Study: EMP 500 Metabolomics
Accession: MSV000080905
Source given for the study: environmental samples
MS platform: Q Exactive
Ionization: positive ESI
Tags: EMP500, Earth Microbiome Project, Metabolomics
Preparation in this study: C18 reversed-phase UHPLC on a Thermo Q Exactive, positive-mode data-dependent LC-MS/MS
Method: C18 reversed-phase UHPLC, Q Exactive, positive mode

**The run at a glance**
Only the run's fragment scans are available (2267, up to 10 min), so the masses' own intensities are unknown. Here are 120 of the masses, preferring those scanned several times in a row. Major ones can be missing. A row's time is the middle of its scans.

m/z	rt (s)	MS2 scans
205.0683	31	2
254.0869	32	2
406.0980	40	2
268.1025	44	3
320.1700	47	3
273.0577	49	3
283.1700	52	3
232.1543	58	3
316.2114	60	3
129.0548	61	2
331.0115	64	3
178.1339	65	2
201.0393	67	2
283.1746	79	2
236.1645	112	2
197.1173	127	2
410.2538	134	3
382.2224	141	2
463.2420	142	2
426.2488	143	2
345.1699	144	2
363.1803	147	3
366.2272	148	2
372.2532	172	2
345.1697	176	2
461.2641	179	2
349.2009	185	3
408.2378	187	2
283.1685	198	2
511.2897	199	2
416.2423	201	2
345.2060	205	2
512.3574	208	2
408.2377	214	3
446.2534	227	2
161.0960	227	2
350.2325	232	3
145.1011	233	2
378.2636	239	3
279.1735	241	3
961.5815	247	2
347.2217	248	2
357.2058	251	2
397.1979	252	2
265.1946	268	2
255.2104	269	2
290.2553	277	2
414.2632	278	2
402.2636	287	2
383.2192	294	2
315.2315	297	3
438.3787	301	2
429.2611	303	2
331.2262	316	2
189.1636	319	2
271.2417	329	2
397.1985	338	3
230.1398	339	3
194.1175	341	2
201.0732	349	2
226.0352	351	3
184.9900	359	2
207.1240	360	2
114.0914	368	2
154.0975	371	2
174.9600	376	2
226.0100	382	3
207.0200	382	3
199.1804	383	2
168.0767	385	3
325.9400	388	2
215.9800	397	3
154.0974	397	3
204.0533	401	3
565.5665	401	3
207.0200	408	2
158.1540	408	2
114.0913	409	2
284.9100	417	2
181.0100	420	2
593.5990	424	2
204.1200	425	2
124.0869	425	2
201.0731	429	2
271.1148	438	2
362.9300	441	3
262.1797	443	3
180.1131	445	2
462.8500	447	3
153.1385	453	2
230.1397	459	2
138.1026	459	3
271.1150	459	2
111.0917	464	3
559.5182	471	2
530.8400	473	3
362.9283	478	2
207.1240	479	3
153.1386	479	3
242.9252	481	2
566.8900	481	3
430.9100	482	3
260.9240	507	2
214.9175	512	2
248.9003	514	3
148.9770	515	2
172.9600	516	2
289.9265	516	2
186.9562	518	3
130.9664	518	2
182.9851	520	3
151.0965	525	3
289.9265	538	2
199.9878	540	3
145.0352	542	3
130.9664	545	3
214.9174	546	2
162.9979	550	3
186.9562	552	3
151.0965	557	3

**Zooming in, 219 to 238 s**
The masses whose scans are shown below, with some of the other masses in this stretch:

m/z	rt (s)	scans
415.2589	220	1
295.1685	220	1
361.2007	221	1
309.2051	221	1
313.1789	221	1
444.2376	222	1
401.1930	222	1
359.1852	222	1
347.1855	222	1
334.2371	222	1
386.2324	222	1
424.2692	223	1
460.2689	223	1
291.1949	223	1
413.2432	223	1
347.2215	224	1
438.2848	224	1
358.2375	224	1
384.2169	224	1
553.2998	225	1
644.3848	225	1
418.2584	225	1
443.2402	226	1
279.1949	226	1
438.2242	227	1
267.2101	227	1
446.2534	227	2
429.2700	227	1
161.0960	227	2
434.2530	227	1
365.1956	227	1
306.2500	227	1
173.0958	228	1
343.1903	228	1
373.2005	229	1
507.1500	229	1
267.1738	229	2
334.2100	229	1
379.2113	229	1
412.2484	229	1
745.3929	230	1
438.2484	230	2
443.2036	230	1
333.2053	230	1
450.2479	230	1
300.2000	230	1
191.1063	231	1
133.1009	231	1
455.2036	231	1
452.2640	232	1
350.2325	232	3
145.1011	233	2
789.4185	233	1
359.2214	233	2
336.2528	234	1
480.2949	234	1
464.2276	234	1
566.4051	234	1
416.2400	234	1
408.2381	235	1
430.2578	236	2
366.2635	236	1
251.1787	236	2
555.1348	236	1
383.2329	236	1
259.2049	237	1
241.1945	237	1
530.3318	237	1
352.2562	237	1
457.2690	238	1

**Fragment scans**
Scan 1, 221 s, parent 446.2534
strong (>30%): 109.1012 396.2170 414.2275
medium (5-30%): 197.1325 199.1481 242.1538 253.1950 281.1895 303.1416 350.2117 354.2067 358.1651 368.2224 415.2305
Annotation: Ion C25H36NO6+, likely [M+H]+ of C25H35NO6; structure open.
Peaks:
  414.2275: C24H32NO5+ (CH4O lost)
  396.2170: C24H30NO4+
  368.2224: C23H30NO3+ (C2H6O3 lost)
  358.1651: C20H24NO5+ (C5H12O lost)
  354.2067: C22H28NO3+ (C3H8O3 lost)
  350.2117: C23H28NO2+
  281.1895: C20H25O+
  253.1950: C19H25+
  242.1538: C16H20NO+
  199.1481: C15H19+
  197.1325: C15H17+
  109.1012: C8H13+

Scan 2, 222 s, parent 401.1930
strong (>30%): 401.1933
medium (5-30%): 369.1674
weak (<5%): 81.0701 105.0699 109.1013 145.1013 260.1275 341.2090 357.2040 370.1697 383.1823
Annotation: Tentative composition C21H30NaO6+. Another ion of the same compound would help confirm this.
Peaks:
  401.1933: C21H30NaO6+ precursor
  383.1823: C21H28NaO5+ (H2O lost)
  369.1674: C20H26NaO5+ (CH4O lost)
  357.2040: C20H30NaO4+ (CO2 lost)
  145.1013: C11H13+
  109.1013: C8H13+
  105.0699: C8H9+
  81.0701: C6H9+

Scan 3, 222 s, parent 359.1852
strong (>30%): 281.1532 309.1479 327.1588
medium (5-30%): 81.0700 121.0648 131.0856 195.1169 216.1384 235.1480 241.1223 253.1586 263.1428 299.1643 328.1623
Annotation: Composition C21H27O5+; not identified further.
Peaks:
  327.1588: C20H23O4+ (CH4O lost)
  309.1479: C20H21O3+
  299.1643: C19H23O3+ (C2H4O2 lost)
  281.1532: C19H21O2+ (C2H6O3 lost)
  263.1428: C19H19O+
  253.1586: C18H21O+
  241.1223: C16H17O2+
  235.1480: C18H19+
  195.1169: C15H15+
  131.0856: C10H11+
  121.0648: C8H9O+
  81.0700: C6H9+

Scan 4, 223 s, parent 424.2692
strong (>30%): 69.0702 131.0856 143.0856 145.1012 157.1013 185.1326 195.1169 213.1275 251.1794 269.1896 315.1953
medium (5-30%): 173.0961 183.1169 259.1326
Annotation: Ion C23H38NO6+, likely [M+NH4]+ of C23H34O6; structure open.
Peaks:
  315.1953: C20H27O3+
  213.1275: C15H17O+
  195.1169: C15H15+
  185.1326: C14H17+
  183.1169: C14H15+
  173.0961: C12H13O+
  157.1013: C12H13+
  145.1012: C11H13+
  143.0856: C11H11+
  131.0856: C10H11+
  69.0702: C5H9+

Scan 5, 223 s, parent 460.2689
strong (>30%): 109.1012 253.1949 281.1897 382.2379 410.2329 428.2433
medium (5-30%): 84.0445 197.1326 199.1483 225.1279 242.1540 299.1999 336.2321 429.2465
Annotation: Ion C26H38NO6+, likely [M+H]+ of C26H37NO6; structure open.
Peaks:
  428.2433: C25H34NO5+ (CH4O lost)
  410.2329: C25H32NO4+
  382.2379: C24H32NO3+ (C2H6O3 lost)
  336.2321: C23H30NO+
  299.1999: C20H27O2+
  281.1897: C20H25O+
  253.1949: C19H25+
  242.1540: C16H20NO+
  225.1279: C16H17O+
  199.1483: C15H19+
  197.1326: C15H17+
  109.1012: C8H13+
  84.0445: C4H6NO+

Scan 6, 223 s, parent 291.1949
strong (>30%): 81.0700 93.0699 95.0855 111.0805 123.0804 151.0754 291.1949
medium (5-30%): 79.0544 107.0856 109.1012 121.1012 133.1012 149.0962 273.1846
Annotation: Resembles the [M+H]+ spectrum of FA 18:4 (m/z 277.2162); the precursor differs by +O -H2. Formula C18H26O3, [M+H]+. The formula is firmer than the structure.
Peaks:
  291.1949: C18H27O3+ precursor
  273.1846: C18H25O2+ (H2O lost)
  151.0754: C9H11O2+
  149.0962: C10H13O+
  133.1012: C10H13+
  123.0804: C8H11O+
  121.1012: C9H13+
  111.0805: C7H11O+
  109.1012: C8H13+
  107.0856: C8H11+
  95.0855: C7H11+
  93.0699: C7H9+
  81.0700: C6H9+
  79.0544: C6H7+

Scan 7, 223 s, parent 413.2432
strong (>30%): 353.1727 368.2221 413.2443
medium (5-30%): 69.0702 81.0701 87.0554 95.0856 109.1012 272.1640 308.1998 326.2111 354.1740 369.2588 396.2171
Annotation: Tentative composition C24H33N2O4+.
Peaks:
  413.2443: C24H33N2O4+ precursor
  396.2171: C24H30NO4+ (NH3 lost)
  368.2221: C23H30NO3+ (CH3NO lost)
  353.1727: C22H25O4+ (C2H8N2 lost)
  326.2111: C21H28NO2+ (C3H5NO2 lost)
  308.1998: C21H26NO+
  272.1640: C17H22NO2+
  109.1012: C8H13+
  95.0856: C7H11+
  87.0554: C3H7N2O+
  81.0701: C6H9+
  69.0702: C5H9+

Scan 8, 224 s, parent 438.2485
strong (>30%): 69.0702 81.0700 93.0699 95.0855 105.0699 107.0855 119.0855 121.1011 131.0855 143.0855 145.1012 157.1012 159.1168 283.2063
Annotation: Tentative composition C23H36NO7+.
Peaks:
  283.2063: C20H27O+
  159.1168: C12H15+
  157.1012: C12H13+
  145.1012: C11H13+
  143.0855: C11H11+
  131.0855: C10H11+
  121.1011: C9H13+
  119.0855: C9H11+
  107.0855: C8H11+
  105.0699: C8H9+
  95.0855: C7H11+
  93.0699: C7H9+
  81.0700: C6H9+
  69.0702: C5H9+

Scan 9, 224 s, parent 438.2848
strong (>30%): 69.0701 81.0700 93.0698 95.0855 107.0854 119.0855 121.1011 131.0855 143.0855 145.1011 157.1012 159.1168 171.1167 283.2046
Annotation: Ion C24H40NO6+, likely [M+NH4]+ of C24H36O6; structure open.
Peaks:
  171.1167: C13H15+
  159.1168: C12H15+
  157.1012: C12H13+
  145.1011: C11H13+
  143.0855: C11H11+
  131.0855: C10H11+
  121.1011: C9H13+
  119.0855: C9H11+
  107.0854: C8H11+
  95.0855: C7H11+
  93.0698: C7H9+
  81.0700: C6H9+
  69.0701: C5H9+

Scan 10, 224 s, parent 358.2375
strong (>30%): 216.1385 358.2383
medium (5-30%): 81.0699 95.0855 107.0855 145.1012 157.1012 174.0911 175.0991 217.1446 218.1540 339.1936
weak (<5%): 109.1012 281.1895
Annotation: Tentative composition C22H32NO3+.
Peaks:
  358.2383: C22H32NO3+ precursor
  281.1895: C20H25O+ (C2H7NO2 lost)
  218.1540: C14H20NO+
  216.1385: C14H18NO+
  174.0911: C11H12NO+
  157.1012: C12H13+
  145.1012: C11H13+
  109.1012: C8H13+
  107.0855: C8H11+
  95.0855: C7H11+
  81.0699: C6H9+

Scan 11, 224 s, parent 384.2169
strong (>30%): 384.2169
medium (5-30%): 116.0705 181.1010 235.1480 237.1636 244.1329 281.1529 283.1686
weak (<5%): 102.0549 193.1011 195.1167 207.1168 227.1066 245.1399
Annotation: Tentative composition C23H30NO4+.
Peaks:
  384.2169: C23H30NO4+ precursor
  283.1686: C19H23O2+
  281.1529: C19H21O2+
  245.1399: C15H19NO2+•
  244.1329: C15H18NO2+
  237.1636: C18H21+
  235.1480: C18H19+
  227.1066: C15H15O2+
  207.1168: C16H15+
  195.1167: C15H15+
  193.1011: C15H13+
  181.1010: C14H13+
  116.0705: C5H10NO2+
  102.0549: C4H8NO2+

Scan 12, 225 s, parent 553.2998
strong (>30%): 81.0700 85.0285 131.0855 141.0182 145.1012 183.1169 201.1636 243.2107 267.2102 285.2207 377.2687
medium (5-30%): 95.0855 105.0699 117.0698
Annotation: Composition C29H45O10+; not identified further.
Peaks:
  377.2687: C23H37O4+
  285.2207: C20H29O+
  267.2102: C20H27+
  243.2107: C18H27+
  201.1636: C15H21+
  183.1169: C14H15+
  145.1012: C11H13+
  141.0182: C6H5O4+
  131.0855: C10H11+
  117.0698: C9H9+
  105.0699: C8H9+
  95.0855: C7H11+
  85.0285: C4H5O2+
  81.0700: C6H9+

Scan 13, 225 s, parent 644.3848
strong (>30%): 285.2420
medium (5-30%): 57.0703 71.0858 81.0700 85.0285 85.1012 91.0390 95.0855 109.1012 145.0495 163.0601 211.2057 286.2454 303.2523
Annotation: Tentative composition C29H58NO14+.
Peaks:
  303.2523: C17H35O4+
  285.2420: C17H33O3+
  211.2057: C14H27O+
  163.0601: C6H11O5+
  145.0495: C6H9O4+
  109.1012: C8H13+
  95.0855: C7H11+
  91.0390: C3H7O3+
  85.1012: C6H13+
  85.0285: C4H5O2+
  81.0700: C6H9+
  71.0858: C5H11+
  57.0703: C4H9+

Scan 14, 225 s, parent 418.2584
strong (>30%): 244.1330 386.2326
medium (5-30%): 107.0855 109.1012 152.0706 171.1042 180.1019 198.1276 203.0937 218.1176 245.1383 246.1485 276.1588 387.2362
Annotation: Ion C24H36NO5+, likely [M+H]+ of C24H35NO5; structure open.
Peaks:
  386.2326: C23H32NO4+ (CH4O lost)
  276.1588: C16H22NO3+
  246.1485: C15H20NO2+
  244.1330: C15H18NO2+
  218.1176: C13H16NO2+
  198.1276: C14H16N+
  180.1019: C10H14NO2+
  171.1042: C12H13N+•
  152.0706: C8H10NO2+
  109.1012: C8H13+
  107.0855: C8H11+

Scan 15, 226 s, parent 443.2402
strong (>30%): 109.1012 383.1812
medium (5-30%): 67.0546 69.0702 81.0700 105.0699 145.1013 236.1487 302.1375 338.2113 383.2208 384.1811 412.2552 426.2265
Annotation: Comes out with scan 9, and the two masses fit one molecule, C24H36O6, as [M+NH4]+ there and [M+Na]+ here. So this ion is probably C24H36NaO6+.
Peaks:
  383.1812: C21H28NaO5+ (C3H8O lost)
  145.1013: C11H13+
  109.1012: C8H13+
  105.0699: C8H9+
  81.0700: C6H9+
  69.0702: C5H9+
  67.0546: C5H7+

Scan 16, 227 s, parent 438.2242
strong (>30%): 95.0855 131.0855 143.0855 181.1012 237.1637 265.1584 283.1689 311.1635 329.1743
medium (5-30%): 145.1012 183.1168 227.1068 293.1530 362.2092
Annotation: Small ions: 145.1012 C11H13+, 143.0855 C11H11+, 131.0855 C10H11+, 95.0855 C7H11+. No formula scored well. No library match.

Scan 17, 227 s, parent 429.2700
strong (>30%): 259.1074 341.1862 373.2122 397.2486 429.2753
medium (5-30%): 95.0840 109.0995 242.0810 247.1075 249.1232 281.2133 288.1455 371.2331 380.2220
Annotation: No formula scored well. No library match.

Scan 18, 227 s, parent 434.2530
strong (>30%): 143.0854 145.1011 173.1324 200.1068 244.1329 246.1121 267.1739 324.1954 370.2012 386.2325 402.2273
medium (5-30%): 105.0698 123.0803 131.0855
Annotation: Ion C24H36NO6+, likely [M+H]+ of C24H35NO6; structure open.
Peaks:
  402.2273: C23H32NO5+ (CH4O lost)
  386.2325: C23H32NO4+ (CH4O2 lost)
  370.2012: C22H28NO4+
  324.1954: C21H26NO2+
  267.1739: C19H23O+
  246.1121: C14H16NO3+
  244.1329: C15H18NO2+
  200.1068: C13H14NO+
  173.1324: C13H17+
  145.1011: C11H13+
  143.0854: C11H11+
  131.0855: C10H11+
  123.0803: C8H11O+
  105.0698: C8H9+

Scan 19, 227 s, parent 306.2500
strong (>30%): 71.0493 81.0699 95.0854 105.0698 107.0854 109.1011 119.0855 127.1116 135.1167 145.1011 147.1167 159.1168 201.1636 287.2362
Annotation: Small ions: 109.1011 C8H13+, 105.0698 C8H9+, 95.0854 C7H11+, 81.0699 C6H9+, 71.0493 C4H7O+. No formula scored well. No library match.

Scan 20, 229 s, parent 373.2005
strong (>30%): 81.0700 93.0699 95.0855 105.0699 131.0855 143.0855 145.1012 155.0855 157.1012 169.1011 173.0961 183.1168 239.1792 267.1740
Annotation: Ion C22H29O5+, likely [M+H]+ of C22H28O5; structure open.
Peaks:
  267.1740: C19H23O+
  239.1792: C18H23+
  183.1168: C14H15+
  173.0961: C12H13O+
  169.1011: C13H13+
  157.1012: C12H13+
  155.0855: C12H11+
  145.1012: C11H13+
  143.0855: C11H11+
  131.0855: C10H11+
  105.0699: C8H9+
  95.0855: C7H11+
  93.0699: C7H9+
  81.0700: C6H9+
Structure candidates for C22H28O5 [M+H]+, most likely first:
  C=C(C)C=CCC1C(=O)OC(OC(C)=O)C2C(C=O)=CCC=C(C)CCC12 (0.25)
  something else (0.75)

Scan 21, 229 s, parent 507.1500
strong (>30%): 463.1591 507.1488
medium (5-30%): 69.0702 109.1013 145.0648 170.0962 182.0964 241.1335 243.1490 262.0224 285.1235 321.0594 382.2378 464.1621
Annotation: Neutral losses: CO2 to 463.1591. Small ions: 170.0962 C12H12N+, 109.1013 C8H13+, 69.0702 C5H9+. Candidate ion formulas, none certain: C25H23N4O8+ 0.34; C16H31N2O14S+ 0.11. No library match.

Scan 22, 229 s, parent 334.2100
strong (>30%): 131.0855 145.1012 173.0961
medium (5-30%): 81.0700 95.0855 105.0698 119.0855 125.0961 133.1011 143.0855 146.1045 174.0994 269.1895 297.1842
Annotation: Ion C20H29O4+, likely [M+H]+ of C20H28O4; structure open. The selected precursor is its M+1 isotope peak.

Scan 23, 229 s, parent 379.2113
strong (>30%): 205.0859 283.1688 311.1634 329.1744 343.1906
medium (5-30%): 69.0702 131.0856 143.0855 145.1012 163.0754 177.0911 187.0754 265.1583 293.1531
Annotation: Ion C21H31O6+, likely [M+H]+ of C21H30O6; structure open.
Peaks:
  343.1906: C21H27O4+ (2 H2O lost)
  329.1744: C20H25O4+
  311.1634: C20H23O3+
  293.1531: C20H21O2+
  283.1688: C19H23O2+
  265.1583: C19H21O+
  205.0859: C12H13O3+
  187.0754: C12H11O2+
  177.0911: C11H13O2+
  163.0754: C10H11O2+
  145.1012: C11H13+
  143.0855: C11H11+
  131.0856: C10H11+
  69.0702: C5H9+

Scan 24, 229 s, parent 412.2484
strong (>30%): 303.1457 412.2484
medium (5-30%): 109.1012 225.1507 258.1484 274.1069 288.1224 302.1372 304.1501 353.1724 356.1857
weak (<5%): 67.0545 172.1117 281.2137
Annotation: Neutral losses: C4H8 to 356.1857. Small ions: 172.1117 C12H14N+, 109.1012 C8H13+, 67.0545 C5H7+. No formula scored well. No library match.

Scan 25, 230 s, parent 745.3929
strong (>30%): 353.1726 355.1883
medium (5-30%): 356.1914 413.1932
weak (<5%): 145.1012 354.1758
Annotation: Tentative composition C44H57O10+. Another ion of the same compound would help confirm this.
Peaks:
  355.1883: C22H27O4+

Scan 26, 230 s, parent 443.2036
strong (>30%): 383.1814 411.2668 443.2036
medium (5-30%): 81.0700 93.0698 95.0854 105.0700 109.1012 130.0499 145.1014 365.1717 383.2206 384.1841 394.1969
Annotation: Tentative composition C23H32NaO7+.
Peaks:
  443.2036: C23H32NaO7+ precursor
  383.1814: C21H28NaO5+ (C2H4O2 lost)
  365.1717: C21H26NaO4+ (C2H6O3 lost)
  145.1014: C11H13+
  109.1012: C8H13+
  105.0700: C8H9+
  95.0854: C7H11+
  93.0698: C7H9+
  81.0700: C6H9+
Structure candidates for C23H32O7 [M+Na]+, most likely first:
  CC(=O)OC1CC(C)C(C)(CCC2=CC(=O)OC2)C2CCCC3(CO3)C12OC(C)=O (0.11)
  something else (0.89)

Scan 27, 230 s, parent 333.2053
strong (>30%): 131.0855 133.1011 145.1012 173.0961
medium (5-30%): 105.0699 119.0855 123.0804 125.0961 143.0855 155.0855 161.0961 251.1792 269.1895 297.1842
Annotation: Composition C20H29O4+; not identified further.
Peaks:
  297.1842: C20H25O2+ (2 H2O lost)
  269.1895: C19H25O+ (CH2O2 + H2O lost)
  251.1792: C19H23+
  173.0961: C12H13O+
  161.0961: C11H13O+
  155.0855: C12H11+
  145.1012: C11H13+
  143.0855: C11H11+
  133.1011: C10H13+
  131.0855: C10H11+
  125.0961: C8H13O+
  123.0804: C8H11O+
  119.0855: C9H11+
  105.0699: C8H9+

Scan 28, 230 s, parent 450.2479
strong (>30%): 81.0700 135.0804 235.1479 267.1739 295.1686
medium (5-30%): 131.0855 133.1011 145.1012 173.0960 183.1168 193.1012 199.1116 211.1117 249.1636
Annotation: Ion C24H36NO7+, likely [M+NH4]+ of C24H32O7; structure open.
Peaks:
  267.1739: C19H23O+
  235.1479: C18H19+
  211.1117: C15H15O+
  199.1116: C14H15O+
  193.1012: C15H13+
  183.1168: C14H15+
  173.0960: C12H13O+
  145.1012: C11H13+
  135.0804: C9H11O+
  133.1011: C10H13+
  131.0855: C10H11+
  81.0700: C6H9+

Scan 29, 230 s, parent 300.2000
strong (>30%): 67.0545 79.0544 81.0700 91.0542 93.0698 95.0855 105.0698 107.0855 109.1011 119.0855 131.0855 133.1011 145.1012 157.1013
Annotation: Tentative composition C12H30NO7+. A better scan would help confirm this.
Peaks:
  157.1013: C12H13+
  145.1012: C11H13+
  133.1011: C10H13+
  131.0855: C10H11+
  119.0855: C9H11+
  109.1011: C8H13+
  107.0855: C8H11+
  105.0698: C8H9+
  95.0855: C7H11+
  93.0698: C7H9+
  91.0542: C7H7+
  81.0700: C6H9+
  79.0544: C6H7+
  67.0545: C5H7+
Structure candidates for C12H26O7 [M+NH4]+, most likely first:
  Hexaethylene glycol, OCCOCCOCCOCCOCCOCCO (0.16)
  something else (0.84)

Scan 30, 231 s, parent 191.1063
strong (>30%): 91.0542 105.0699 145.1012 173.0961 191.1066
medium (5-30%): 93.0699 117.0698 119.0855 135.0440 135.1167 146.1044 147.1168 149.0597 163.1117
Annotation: Composition C12H15O2+; not identified further.
Peaks:
  191.1066: C12H15O2+ precursor
  173.0961: C12H13O+ (H2O lost)
  163.1117: C11H15O+ (CO lost)
  149.0597: C9H9O2+ (C3H6 lost)
  147.1168: C11H15+ (CO2 lost)
  145.1012: C11H13+ (CH2O2 lost)
  135.1167: C10H15+ (C2O2 lost)
  135.0440: C8H7O2+ (C4H8 lost)
  119.0855: C9H11+ (C3H4O2 lost)
  117.0698: C9H9+ (C3H6O2 lost)
  105.0699: C8H9+ (C4H6O2 lost)
  93.0699: C7H9+ (C5H6O2 lost)
  91.0542: C7H7+

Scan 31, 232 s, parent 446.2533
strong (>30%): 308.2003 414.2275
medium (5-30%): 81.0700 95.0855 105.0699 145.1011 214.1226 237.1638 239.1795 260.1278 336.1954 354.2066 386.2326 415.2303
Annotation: Tentative composition C25H36NO6+. A better scan would help confirm this.
Peaks:
  414.2275: C24H32NO5+ (CH4O lost)
  386.2326: C23H32NO4+ (C2H4O2 lost)
  354.2066: C22H28NO3+ (C3H8O3 lost)
  336.1954: C22H26NO2+
  308.2003: C21H26NO+
  260.1278: C15H18NO3+
  239.1795: C18H23+
  237.1638: C18H21+
  214.1226: C14H16NO+
  145.1011: C11H13+
  105.0699: C8H9+
  95.0855: C7H11+
  81.0700: C6H9+

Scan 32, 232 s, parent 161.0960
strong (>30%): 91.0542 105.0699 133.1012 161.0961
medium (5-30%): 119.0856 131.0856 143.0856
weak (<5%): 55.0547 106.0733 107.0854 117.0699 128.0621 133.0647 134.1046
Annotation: Composition C11H13O+; not identified further.
Peaks:
  161.0961: C11H13O+ precursor
  143.0856: C11H11+ (H2O lost)
  133.1012: C10H13+ (CO lost)
  131.0856: C10H11+ (CH2O lost)
  119.0856: C9H11+ (C2H2O lost)
  105.0699: C8H9+ (C3H4O lost)
  91.0542: C7H7+ (C4H6O lost)

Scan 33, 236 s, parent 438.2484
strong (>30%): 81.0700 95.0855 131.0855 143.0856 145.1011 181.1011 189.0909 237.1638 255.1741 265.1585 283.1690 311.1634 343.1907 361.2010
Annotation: Ion C23H36NO7+, likely [M+NH4]+ of C23H32O7; structure open.
Peaks:
  361.2010: C21H29O5+ (C2H7NO2 lost)
  343.1907: C21H27O4+
  311.1634: C20H23O3+
  255.1741: C18H23O+
  237.1638: C18H21+
  189.0909: C12H13O2+
  181.1011: C14H13+
  145.1011: C11H13+
  143.0856: C11H11+
  131.0855: C10H11+
  95.0855: C7H11+
  81.0700: C6H9+

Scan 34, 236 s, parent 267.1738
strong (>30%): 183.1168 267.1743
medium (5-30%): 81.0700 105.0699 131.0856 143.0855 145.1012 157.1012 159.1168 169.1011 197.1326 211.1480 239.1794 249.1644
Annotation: Composition C19H23O+; not identified further.
Peaks:
  267.1743: C19H23O+ precursor
  249.1644: C19H21+ (H2O lost)
  239.1794: C18H23+ (CO lost)
  211.1480: C16H19+ (C3H4O lost)
  197.1326: C15H17+ (C4H6O lost)
  183.1168: C14H15+ (C5H8O lost)
  169.1011: C13H13+ (C6H10O lost)
  159.1168: C12H15+
  157.1012: C12H13+
  145.1012: C11H13+
  143.0855: C11H11+
  131.0856: C10H11+
  105.0699: C8H9+
  81.0700: C6H9+

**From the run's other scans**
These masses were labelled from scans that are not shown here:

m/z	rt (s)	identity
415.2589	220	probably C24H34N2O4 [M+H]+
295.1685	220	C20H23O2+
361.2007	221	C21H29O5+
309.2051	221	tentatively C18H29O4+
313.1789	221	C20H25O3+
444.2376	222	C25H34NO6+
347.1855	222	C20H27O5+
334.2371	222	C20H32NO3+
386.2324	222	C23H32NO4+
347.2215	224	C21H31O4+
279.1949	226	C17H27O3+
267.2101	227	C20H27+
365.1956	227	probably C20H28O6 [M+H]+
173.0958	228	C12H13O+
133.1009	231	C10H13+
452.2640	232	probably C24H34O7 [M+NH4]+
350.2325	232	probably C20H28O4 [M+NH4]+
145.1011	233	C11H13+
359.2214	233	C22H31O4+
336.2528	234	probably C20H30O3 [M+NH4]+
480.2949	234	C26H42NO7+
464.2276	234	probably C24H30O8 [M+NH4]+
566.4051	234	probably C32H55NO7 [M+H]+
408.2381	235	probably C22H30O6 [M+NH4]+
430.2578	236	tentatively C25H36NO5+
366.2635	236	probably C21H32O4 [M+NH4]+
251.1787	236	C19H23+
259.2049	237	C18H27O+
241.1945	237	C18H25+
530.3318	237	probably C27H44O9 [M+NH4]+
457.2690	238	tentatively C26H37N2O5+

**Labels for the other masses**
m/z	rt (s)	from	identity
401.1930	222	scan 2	tentatively C21H30NaO6+
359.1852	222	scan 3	C21H27O5+
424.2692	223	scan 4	probably C23H34O6 [M+NH4]+
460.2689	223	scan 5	probably C26H37NO6 [M+H]+
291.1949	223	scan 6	probably C18H26O3 [M+H]+
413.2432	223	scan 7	tentatively C24H33N2O4+
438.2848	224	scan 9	probably C24H36O6 [M+NH4]+
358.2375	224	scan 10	tentatively C22H32NO3+
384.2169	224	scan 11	tentatively C23H30NO4+
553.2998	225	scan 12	C29H45O10+
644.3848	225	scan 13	tentatively C29H58NO14+
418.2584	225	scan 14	probably C24H35NO5 [M+H]+
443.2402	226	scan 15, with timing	probably [M+Na]+ of the molecule that gives 438.2848 (C24H36O6)
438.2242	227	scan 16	unknown
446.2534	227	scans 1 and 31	probably C25H35NO6 [M+H]+
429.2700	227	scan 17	unknown
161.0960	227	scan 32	C11H13O+
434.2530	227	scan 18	probably C24H35NO6 [M+H]+
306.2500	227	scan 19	unknown
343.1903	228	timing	probably [M+H-2H2O]+ of the molecule that gives 379.2113 (C21H30O6)
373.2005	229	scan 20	probably C22H28O5 [M+H]+
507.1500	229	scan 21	unknown
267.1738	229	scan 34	C19H23O+
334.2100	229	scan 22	perhaps an isotope peak of C20H29O4+
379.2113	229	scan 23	probably C21H30O6 [M+H]+
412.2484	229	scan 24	unknown
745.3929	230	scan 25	tentatively C44H57O10+
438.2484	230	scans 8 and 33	probably C23H32O7 [M+NH4]+
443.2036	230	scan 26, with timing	probably [M+Na]+ of the molecule that gives 438.2484 (C23H32O7)
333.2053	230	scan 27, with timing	probably [M+H]+ of the molecule that gives 350.2325 (C20H28O4)
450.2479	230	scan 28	probably C24H32O7 [M+NH4]+
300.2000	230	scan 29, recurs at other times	tentatively C12H30NO7+ (perhaps background, or a peak's tail)
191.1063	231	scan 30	C12H15O2+
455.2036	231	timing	probably [M+Na]+ of the molecule that gives 450.2479 (C24H32O7)
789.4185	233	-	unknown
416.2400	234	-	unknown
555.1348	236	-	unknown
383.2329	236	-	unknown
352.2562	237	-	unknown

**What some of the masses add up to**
- At 224 s, 2 masses probably come from one molecule, C24H36O6: 438.2848 [M+NH4]+ and 443.2402 [M+Na]+.
- At 229 s, 2 masses probably come from one molecule, C21H30O6: 379.2113 [M+H]+ and 343.1903 [M+H-2H2O]+.
- At 230 s, 2 masses probably come from one molecule, C23H32O7: 438.2484 [M+NH4]+ and 443.2036 [M+Na]+.
- At 230 s, 2 masses probably come from one molecule, C24H32O7: 450.2479 [M+NH4]+ and 455.2036 [M+Na]+.
- At 232 s, 2 masses probably come from one molecule, C20H28O4: 350.2325 [M+NH4]+ and 333.2053 [M+H]+.